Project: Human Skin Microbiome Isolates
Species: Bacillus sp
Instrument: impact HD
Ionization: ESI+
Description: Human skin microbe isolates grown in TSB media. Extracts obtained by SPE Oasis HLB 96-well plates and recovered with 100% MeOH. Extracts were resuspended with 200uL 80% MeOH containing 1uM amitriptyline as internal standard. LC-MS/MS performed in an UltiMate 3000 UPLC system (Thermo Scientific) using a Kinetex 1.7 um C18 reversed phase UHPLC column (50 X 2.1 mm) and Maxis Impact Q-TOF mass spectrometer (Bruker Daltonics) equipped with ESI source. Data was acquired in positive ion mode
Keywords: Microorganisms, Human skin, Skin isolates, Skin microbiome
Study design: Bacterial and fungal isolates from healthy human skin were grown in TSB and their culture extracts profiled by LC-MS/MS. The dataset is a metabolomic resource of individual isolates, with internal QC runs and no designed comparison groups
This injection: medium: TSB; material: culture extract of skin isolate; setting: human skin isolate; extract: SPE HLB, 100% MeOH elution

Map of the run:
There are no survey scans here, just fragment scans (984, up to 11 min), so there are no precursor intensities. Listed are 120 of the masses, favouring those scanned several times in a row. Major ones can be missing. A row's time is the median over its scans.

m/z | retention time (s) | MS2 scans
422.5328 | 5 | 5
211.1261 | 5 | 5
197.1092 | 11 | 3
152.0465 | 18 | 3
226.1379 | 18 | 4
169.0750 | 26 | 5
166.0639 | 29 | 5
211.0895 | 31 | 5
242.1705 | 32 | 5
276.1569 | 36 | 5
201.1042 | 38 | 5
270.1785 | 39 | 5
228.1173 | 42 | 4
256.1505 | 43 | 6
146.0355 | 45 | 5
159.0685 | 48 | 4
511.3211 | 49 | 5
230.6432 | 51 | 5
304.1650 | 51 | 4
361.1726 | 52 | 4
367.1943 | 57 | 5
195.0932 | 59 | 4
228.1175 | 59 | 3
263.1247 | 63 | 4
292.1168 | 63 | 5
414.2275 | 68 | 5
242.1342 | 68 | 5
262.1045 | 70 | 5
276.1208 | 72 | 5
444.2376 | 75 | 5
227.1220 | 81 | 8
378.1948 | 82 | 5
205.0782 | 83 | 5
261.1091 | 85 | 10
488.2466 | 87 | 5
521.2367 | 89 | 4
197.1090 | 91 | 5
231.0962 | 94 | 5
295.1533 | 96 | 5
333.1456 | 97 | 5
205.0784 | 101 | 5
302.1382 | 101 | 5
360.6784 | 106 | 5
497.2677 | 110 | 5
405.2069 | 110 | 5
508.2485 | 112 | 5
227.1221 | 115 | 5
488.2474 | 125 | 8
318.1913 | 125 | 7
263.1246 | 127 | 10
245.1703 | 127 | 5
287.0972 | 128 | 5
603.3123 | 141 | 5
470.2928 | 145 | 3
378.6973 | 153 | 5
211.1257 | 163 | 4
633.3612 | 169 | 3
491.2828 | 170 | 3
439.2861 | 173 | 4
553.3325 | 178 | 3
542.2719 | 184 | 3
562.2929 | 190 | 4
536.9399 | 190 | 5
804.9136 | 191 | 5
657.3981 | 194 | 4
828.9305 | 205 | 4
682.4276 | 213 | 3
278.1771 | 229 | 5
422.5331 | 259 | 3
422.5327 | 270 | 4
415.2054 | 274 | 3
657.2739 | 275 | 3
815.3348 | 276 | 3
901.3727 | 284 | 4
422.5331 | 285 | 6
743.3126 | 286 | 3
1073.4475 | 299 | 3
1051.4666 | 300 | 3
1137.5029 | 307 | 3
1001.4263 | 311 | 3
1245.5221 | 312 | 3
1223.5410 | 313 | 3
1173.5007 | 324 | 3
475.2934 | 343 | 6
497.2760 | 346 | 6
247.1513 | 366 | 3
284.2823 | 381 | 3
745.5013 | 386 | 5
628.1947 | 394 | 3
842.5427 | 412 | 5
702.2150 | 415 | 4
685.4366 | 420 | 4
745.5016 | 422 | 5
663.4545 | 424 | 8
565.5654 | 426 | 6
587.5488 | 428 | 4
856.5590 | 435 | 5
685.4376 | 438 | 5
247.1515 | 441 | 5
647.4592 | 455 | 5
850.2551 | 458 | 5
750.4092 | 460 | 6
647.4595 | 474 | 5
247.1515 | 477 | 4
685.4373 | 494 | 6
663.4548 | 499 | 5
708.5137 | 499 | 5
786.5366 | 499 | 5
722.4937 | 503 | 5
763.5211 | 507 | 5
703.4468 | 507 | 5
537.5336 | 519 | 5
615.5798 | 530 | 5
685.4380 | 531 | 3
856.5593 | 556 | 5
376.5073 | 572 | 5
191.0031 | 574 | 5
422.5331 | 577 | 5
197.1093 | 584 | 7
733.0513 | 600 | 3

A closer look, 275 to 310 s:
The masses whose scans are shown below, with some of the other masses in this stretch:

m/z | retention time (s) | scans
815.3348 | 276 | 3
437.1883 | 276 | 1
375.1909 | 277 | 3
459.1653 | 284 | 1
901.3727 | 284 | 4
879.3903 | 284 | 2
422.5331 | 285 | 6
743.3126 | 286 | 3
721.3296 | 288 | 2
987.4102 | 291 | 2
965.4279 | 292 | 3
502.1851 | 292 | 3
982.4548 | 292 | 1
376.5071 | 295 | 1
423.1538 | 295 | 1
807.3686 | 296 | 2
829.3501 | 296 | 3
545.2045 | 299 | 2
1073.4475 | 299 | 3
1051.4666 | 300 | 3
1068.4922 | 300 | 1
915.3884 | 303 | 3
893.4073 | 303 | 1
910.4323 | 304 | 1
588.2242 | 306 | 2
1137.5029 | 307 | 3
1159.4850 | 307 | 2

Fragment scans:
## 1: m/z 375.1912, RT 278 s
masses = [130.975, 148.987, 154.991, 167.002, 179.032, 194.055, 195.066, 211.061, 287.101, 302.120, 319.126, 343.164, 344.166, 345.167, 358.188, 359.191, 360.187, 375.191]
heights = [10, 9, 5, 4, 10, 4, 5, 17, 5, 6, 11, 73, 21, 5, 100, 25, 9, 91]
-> Best ion formula, uncertain: C20H27N2O5+. Another ion of the same compound would help confirm this.
Assigned peaks:
m/z 195.066 C10H11O4+ loss of C10H16N2O
m/z 211.061 C10H11O5+ loss of C10H16N2
m/z 343.164 C19H23N2O4+ loss of CH4O
m/z 358.188 C20H26N2O4+•
m/z 375.191 C20H27N2O5+ precursor

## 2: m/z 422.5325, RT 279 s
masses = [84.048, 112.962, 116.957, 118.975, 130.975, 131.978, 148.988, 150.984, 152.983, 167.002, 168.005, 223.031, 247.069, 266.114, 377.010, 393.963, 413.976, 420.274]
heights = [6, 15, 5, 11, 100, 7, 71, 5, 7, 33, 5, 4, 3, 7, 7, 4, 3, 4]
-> Likely inorganic or metal-containing ion.

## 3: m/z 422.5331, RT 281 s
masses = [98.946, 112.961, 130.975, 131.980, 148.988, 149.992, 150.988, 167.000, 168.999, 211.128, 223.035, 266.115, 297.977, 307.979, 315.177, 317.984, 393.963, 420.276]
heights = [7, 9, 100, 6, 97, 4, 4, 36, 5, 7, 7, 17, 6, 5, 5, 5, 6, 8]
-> Likely inorganic or metal-containing ion.

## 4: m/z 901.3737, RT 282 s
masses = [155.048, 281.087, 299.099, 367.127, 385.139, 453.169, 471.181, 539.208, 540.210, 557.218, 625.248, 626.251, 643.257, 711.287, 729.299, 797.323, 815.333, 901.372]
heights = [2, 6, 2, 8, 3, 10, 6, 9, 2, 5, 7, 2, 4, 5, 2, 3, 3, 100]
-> Likely CC(O)CC(=O)OC(C)CC(=O)OC(C)CC(=O)OC(C)CC(=O)OC(C)CC(=O)OC(C)CC(=O)OC(C)CC(=O)OC(C)CC(=O)OC(C)CC(=O)OC(C)CC(=O)O (C40H62O21, [M+Na]+).
Assigned peaks:
m/z 155.048 C9H8NaO+
m/z 281.087 C10H17O9+
m/z 471.181 C29H27O6+
m/z 643.257 C28H44NaO15+
m/z 797.323 C38H53O18+
m/z 901.372 C40H62NaO21+ precursor
Ranked candidates for C40H62O21 [M+Na]+:
0.75 CC(O)CC(=O)OC(C)CC(=O)OC(C)CC(=O)OC(C)CC(=O)OC(C)CC(=O)OC(C)CC(=O)OC(C)CC(=O)OC(C)CC(=O)OC(C)CC(=O)OC(C)CC(=O)O
0.25 something else

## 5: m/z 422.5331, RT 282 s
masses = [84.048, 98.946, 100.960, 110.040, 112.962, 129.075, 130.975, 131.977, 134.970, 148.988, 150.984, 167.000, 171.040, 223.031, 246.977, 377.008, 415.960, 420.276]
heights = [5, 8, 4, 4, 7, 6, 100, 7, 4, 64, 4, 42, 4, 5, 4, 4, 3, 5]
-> Likely inorganic or metal-containing ion.

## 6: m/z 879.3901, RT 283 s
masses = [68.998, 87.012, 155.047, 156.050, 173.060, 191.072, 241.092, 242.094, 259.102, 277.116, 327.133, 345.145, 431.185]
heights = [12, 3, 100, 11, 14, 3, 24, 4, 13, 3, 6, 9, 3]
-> Comes out with scan 4, and the two masses fit one molecule, C40H62O21, as [M+Na]+ there and [M+H]+ here. So this ion is probably C40H63O21+.

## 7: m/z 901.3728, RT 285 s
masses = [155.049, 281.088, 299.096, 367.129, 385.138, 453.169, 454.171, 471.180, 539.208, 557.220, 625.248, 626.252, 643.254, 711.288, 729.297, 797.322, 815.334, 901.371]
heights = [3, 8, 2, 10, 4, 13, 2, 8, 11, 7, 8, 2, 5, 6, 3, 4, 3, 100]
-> Likely CC(O)CC(=O)OC(C)CC(=O)OC(C)CC(=O)OC(C)CC(=O)OC(C)CC(=O)OC(C)CC(=O)OC(C)CC(=O)OC(C)CC(=O)OC(C)CC(=O)OC(C)CC(=O)O (C40H62O21, [M+Na]+).
Assigned peaks:
m/z 155.049 C11H7O+
m/z 281.088 C10H17O9+
m/z 299.096 C10H19O10+
m/z 453.169 C29H25O5+
m/z 471.180 C29H27O6+
m/z 539.208 C24H36NaO12+
m/z 557.220 C24H38NaO13+
m/z 729.297 C34H49O17+ loss of C6H13NaO4
m/z 815.334 C38H55O19+
m/z 901.371 C40H62NaO21+ precursor
Ranked candidates for C40H62O21 [M+Na]+:
0.74 CC(O)CC(=O)OC(C)CC(=O)OC(C)CC(=O)OC(C)CC(=O)OC(C)CC(=O)OC(C)CC(=O)OC(C)CC(=O)OC(C)CC(=O)OC(C)CC(=O)OC(C)CC(=O)O
0.26 something else

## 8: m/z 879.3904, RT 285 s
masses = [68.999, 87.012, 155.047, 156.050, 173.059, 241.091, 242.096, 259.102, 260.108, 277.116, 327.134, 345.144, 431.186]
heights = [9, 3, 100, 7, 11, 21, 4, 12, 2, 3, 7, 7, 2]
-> Comes out with scan 4, and the two masses fit one molecule, C40H62O21, as [M+Na]+ there and [M+H]+ here. So this ion is probably C40H63O21+.

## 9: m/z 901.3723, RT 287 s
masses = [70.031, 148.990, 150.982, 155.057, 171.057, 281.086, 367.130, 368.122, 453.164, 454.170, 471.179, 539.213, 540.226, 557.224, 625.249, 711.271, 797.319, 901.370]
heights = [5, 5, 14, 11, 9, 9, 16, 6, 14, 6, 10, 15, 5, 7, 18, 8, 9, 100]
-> Tentatively CC(O)CC(=O)OC(C)CC(=O)OC(C)CC(=O)OC(C)CC(=O)OC(C)CC(=O)OC(C)CC(=O)OC(C)CC(=O)OC(C)CC(=O)OC(C)CC(=O)OC(C)CC(=O)O (C40H62O21, [M+Na]+). This scan alone may not settle the call.
Assigned peaks:
m/z 281.086 C10H17O9+
m/z 453.164 C36H21+
m/z 539.213 C26H35O12+
m/z 557.224 C26H37O13+
m/z 797.319 C36H54NaO18+ loss of C4H8O3
m/z 901.370 C40H62NaO21+ precursor
Ranked candidates for C40H62O21 [M+Na]+:
0.69 CC(O)CC(=O)OC(C)CC(=O)OC(C)CC(=O)OC(C)CC(=O)OC(C)CC(=O)OC(C)CC(=O)OC(C)CC(=O)OC(C)CC(=O)OC(C)CC(=O)OC(C)CC(=O)O
0.31 something else

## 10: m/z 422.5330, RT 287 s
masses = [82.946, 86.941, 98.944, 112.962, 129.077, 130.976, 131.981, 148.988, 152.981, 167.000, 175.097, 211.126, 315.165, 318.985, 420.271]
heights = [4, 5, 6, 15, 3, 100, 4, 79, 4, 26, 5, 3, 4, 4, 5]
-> Likely inorganic or metal-containing ion.

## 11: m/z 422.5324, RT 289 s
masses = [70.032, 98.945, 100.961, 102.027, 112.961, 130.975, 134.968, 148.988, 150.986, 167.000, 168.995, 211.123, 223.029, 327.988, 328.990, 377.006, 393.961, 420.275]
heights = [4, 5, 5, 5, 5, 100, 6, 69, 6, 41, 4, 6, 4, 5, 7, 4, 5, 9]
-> Likely inorganic or metal-containing ion.

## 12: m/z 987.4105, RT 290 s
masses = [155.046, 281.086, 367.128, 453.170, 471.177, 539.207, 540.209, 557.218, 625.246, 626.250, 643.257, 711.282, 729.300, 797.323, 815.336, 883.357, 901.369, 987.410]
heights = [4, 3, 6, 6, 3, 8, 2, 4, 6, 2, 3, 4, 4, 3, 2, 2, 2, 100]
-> Best ion formula, uncertain: C44H68NaO23+. This scan alone may not settle the call.
Assigned peaks:
m/z 155.046 C9H8NaO+
m/z 453.170 C29H25O5+
m/z 625.246 C28H42NaO14+
m/z 643.257 C28H44NaO15+
m/z 711.282 C32H48NaO16+
m/z 987.410 C44H68NaO23+ precursor
Ranked candidates for C44H68O23 [M+Na]+:
0.10 CC(O)CC(=O)OC(C)CC(=O)OC(C)CC(=O)OC(C)CC(=O)OC(C)CC(=O)OC(C)CC(=O)OC(C)CC(=O)OC(C)CC(=O)OC(C)CC(=O)OC(C)CC(=O)OC(C)CC(=O)O (in silico)
0.90 something else

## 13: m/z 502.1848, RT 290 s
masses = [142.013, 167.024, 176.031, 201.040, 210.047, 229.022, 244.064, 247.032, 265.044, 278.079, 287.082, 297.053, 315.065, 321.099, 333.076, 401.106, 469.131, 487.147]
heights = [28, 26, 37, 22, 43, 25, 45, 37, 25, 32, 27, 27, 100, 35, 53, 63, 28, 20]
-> Small ions: 142.013 C5H4NO4+. No confident formula. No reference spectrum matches.

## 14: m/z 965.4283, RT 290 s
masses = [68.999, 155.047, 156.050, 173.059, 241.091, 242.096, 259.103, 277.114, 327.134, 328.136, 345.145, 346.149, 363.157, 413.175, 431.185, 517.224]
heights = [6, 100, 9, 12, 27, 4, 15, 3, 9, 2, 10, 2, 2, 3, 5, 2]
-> Best ion formula, uncertain: C44H69O23+. Another ion of the same compound would help confirm this. Some main peaks are unassigned, so the spectrum may be mixed.

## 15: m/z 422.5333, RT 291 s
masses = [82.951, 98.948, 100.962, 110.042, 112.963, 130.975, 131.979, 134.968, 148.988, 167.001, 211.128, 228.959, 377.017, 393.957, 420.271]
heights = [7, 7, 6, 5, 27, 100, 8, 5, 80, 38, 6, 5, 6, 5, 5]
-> Likely inorganic or metal-containing ion.

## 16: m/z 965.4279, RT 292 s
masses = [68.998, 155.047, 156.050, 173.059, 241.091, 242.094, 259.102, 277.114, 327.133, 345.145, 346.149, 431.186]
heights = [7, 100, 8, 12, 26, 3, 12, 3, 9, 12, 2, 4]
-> Best ion formula, uncertain: C44H69O23+. Another ion of the same compound would help confirm this. Some main peaks are unassigned, so the spectrum may be mixed.

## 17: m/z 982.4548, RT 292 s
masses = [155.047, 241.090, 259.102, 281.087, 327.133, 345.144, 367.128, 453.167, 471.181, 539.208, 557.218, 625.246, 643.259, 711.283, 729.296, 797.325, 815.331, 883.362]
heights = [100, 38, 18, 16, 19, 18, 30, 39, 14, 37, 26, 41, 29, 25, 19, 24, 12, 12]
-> Best ion formula, uncertain: C44H72NO23+. Another ion of the same compound would help confirm this.

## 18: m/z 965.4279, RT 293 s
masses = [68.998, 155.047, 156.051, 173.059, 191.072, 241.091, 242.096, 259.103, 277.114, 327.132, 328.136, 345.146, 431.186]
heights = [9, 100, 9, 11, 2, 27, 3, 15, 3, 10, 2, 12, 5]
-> Best ion formula, uncertain: C44H69O23+. Another ion of the same compound would help confirm this. Some main peaks are unassigned, so the spectrum may be mixed.

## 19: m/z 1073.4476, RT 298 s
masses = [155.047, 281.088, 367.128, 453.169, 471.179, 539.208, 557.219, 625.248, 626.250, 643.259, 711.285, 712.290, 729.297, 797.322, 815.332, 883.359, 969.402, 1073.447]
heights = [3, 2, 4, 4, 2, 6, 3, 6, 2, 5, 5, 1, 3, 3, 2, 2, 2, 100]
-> Ion C48H74NaO25+, likely [M+Na]+ of C48H74O25; structure open.
Assigned peaks:
m/z 155.047 C9H8NaO+
m/z 729.297 C34H49O17+
m/z 1073.447 C48H74NaO25+ precursor
Ranked candidates for C48H74O25 [M+Na]+:
0.15 CC(O)CC(=O)OC(C)CC(=O)OC(C)CC(=O)OC(C)CC(=O)OC(C)CC(=O)OC(C)CC(=O)OC(C)CC(=O)OC(C)CC(=O)OC(C)CC(=O)OC(C)CC(=O)OC(C)CC(=O)OC(C)CC(=O)O (in silico)
0.85 something else

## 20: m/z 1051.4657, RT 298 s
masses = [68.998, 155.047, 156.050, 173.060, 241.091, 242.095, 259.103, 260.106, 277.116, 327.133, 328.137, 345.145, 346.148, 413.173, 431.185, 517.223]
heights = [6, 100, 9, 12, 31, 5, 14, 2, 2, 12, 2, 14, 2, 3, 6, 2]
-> Comes out with scan 19, and the two masses fit one molecule, C48H74O25, as [M+Na]+ there and [M+H]+ here. So this ion is probably C48H75O25+.

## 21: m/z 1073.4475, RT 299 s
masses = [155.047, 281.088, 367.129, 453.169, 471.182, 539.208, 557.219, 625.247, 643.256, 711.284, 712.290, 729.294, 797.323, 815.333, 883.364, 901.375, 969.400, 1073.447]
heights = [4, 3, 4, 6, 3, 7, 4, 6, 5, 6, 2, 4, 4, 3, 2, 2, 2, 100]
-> Ion C48H74NaO25+, likely [M+Na]+ of C48H74O25; structure open.
Assigned peaks:
m/z 155.047 C9H8NaO+
m/z 453.169 C29H25O5+
m/z 471.182 C29H27O6+
m/z 643.256 C28H44NaO15+
m/z 797.323 C38H53O18+
m/z 1073.447 C48H74NaO25+ precursor
Ranked candidates for C48H74O25 [M+Na]+:
0.15 CC(O)CC(=O)OC(C)CC(=O)OC(C)CC(=O)OC(C)CC(=O)OC(C)CC(=O)OC(C)CC(=O)OC(C)CC(=O)OC(C)CC(=O)OC(C)CC(=O)OC(C)CC(=O)OC(C)CC(=O)OC(C)CC(=O)O (in silico)
0.85 something else

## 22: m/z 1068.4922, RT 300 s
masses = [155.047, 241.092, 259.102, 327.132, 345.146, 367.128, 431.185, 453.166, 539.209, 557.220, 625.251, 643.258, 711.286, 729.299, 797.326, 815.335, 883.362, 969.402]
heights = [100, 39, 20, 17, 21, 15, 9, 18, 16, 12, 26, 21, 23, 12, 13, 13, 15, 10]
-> Appears at about the same time as scan 19, and the two masses fit one molecule, C48H74O25, as [M+Na]+ there and [M+NH4]+ here. So this ion is probably C48H78NO25+.

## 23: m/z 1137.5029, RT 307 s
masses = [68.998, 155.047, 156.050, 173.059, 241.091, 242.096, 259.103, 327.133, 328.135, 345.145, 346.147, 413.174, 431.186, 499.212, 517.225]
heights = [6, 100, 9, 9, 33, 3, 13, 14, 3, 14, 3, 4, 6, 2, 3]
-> Best ion formula, uncertain: C52H81O27+. Another ion of the same compound would help confirm this. Some main peaks are unassigned, so the spectrum may be mixed.

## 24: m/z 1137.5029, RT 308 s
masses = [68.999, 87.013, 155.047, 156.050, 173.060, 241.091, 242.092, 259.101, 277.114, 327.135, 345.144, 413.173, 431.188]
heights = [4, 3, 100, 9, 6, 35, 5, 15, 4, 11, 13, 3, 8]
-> Best ion formula, uncertain: C52H81O27+. Another ion of the same compound would help confirm this. Some main peaks are unassigned, so the spectrum may be mixed.

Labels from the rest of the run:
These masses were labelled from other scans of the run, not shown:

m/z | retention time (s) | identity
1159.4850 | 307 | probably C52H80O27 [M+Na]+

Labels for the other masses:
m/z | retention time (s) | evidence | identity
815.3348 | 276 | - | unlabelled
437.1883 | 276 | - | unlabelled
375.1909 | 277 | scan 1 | tentatively C20H27N2O5+
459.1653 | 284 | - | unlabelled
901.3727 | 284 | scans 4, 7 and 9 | likely CC(O)CC(=O)OC(C)CC(=O)OC(C)CC(=O)OC(C)CC(=O)OC(C)CC(=O)OC(C)CC(=O)OC(C)CC(=O)OC(C)CC(=O)OC(C)CC(=O)OC(C)CC(=O)O, C40H62O21 [M+Na]+
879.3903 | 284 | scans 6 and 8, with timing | probably [M+H]+ of the molecule that gives 901.3727 (C40H62O21)
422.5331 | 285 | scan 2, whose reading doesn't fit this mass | unlabelled
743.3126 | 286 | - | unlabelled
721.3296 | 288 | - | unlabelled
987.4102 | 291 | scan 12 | tentatively C44H68NaO23+
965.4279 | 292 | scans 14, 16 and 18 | tentatively C44H69O23+ (the spectrum may be mixed)
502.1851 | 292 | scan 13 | unlabelled
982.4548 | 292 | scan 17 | tentatively C44H72NO23+
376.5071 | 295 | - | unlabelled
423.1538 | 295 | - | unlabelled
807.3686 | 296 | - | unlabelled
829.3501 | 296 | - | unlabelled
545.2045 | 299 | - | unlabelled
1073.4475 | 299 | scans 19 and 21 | probably C48H74O25 [M+Na]+
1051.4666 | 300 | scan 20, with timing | probably [M+H]+ of the molecule that gives 1073.4475 (C48H74O25)
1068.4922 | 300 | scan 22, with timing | probably [M+NH4]+ of the molecule that gives 1073.4475 (C48H74O25)
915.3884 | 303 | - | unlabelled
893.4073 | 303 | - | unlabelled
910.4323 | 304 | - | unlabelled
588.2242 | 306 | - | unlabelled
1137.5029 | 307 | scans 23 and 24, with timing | probably [M+H]+ of the molecule that gives 1159.4850 (C52H80O27)

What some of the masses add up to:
- At 284 s, 2 masses probably come from one molecule, likely CC(O)CC(=O)OC(C)CC(=O)OC(C)CC(=O)OC(C)CC(=O)OC(C)CC(=O)OC(C)CC(=O)OC(C)CC(=O)OC(C)CC(=O)OC(C)CC(=O)OC(C)CC(=O)O (C40H62O21): 901.3727 [M+Na]+ and 879.3903 [M+H]+.
- At 299 s, 3 masses probably come from one molecule, C48H74O25: 1073.4475 [M+Na]+, 1051.4666 [M+H]+ and 1068.4922 [M+NH4]+.
- At 307 s, 2 masses probably come from one molecule, C52H80O27: 1159.4850 [M+Na]+ and 1137.5029 [M+H]+.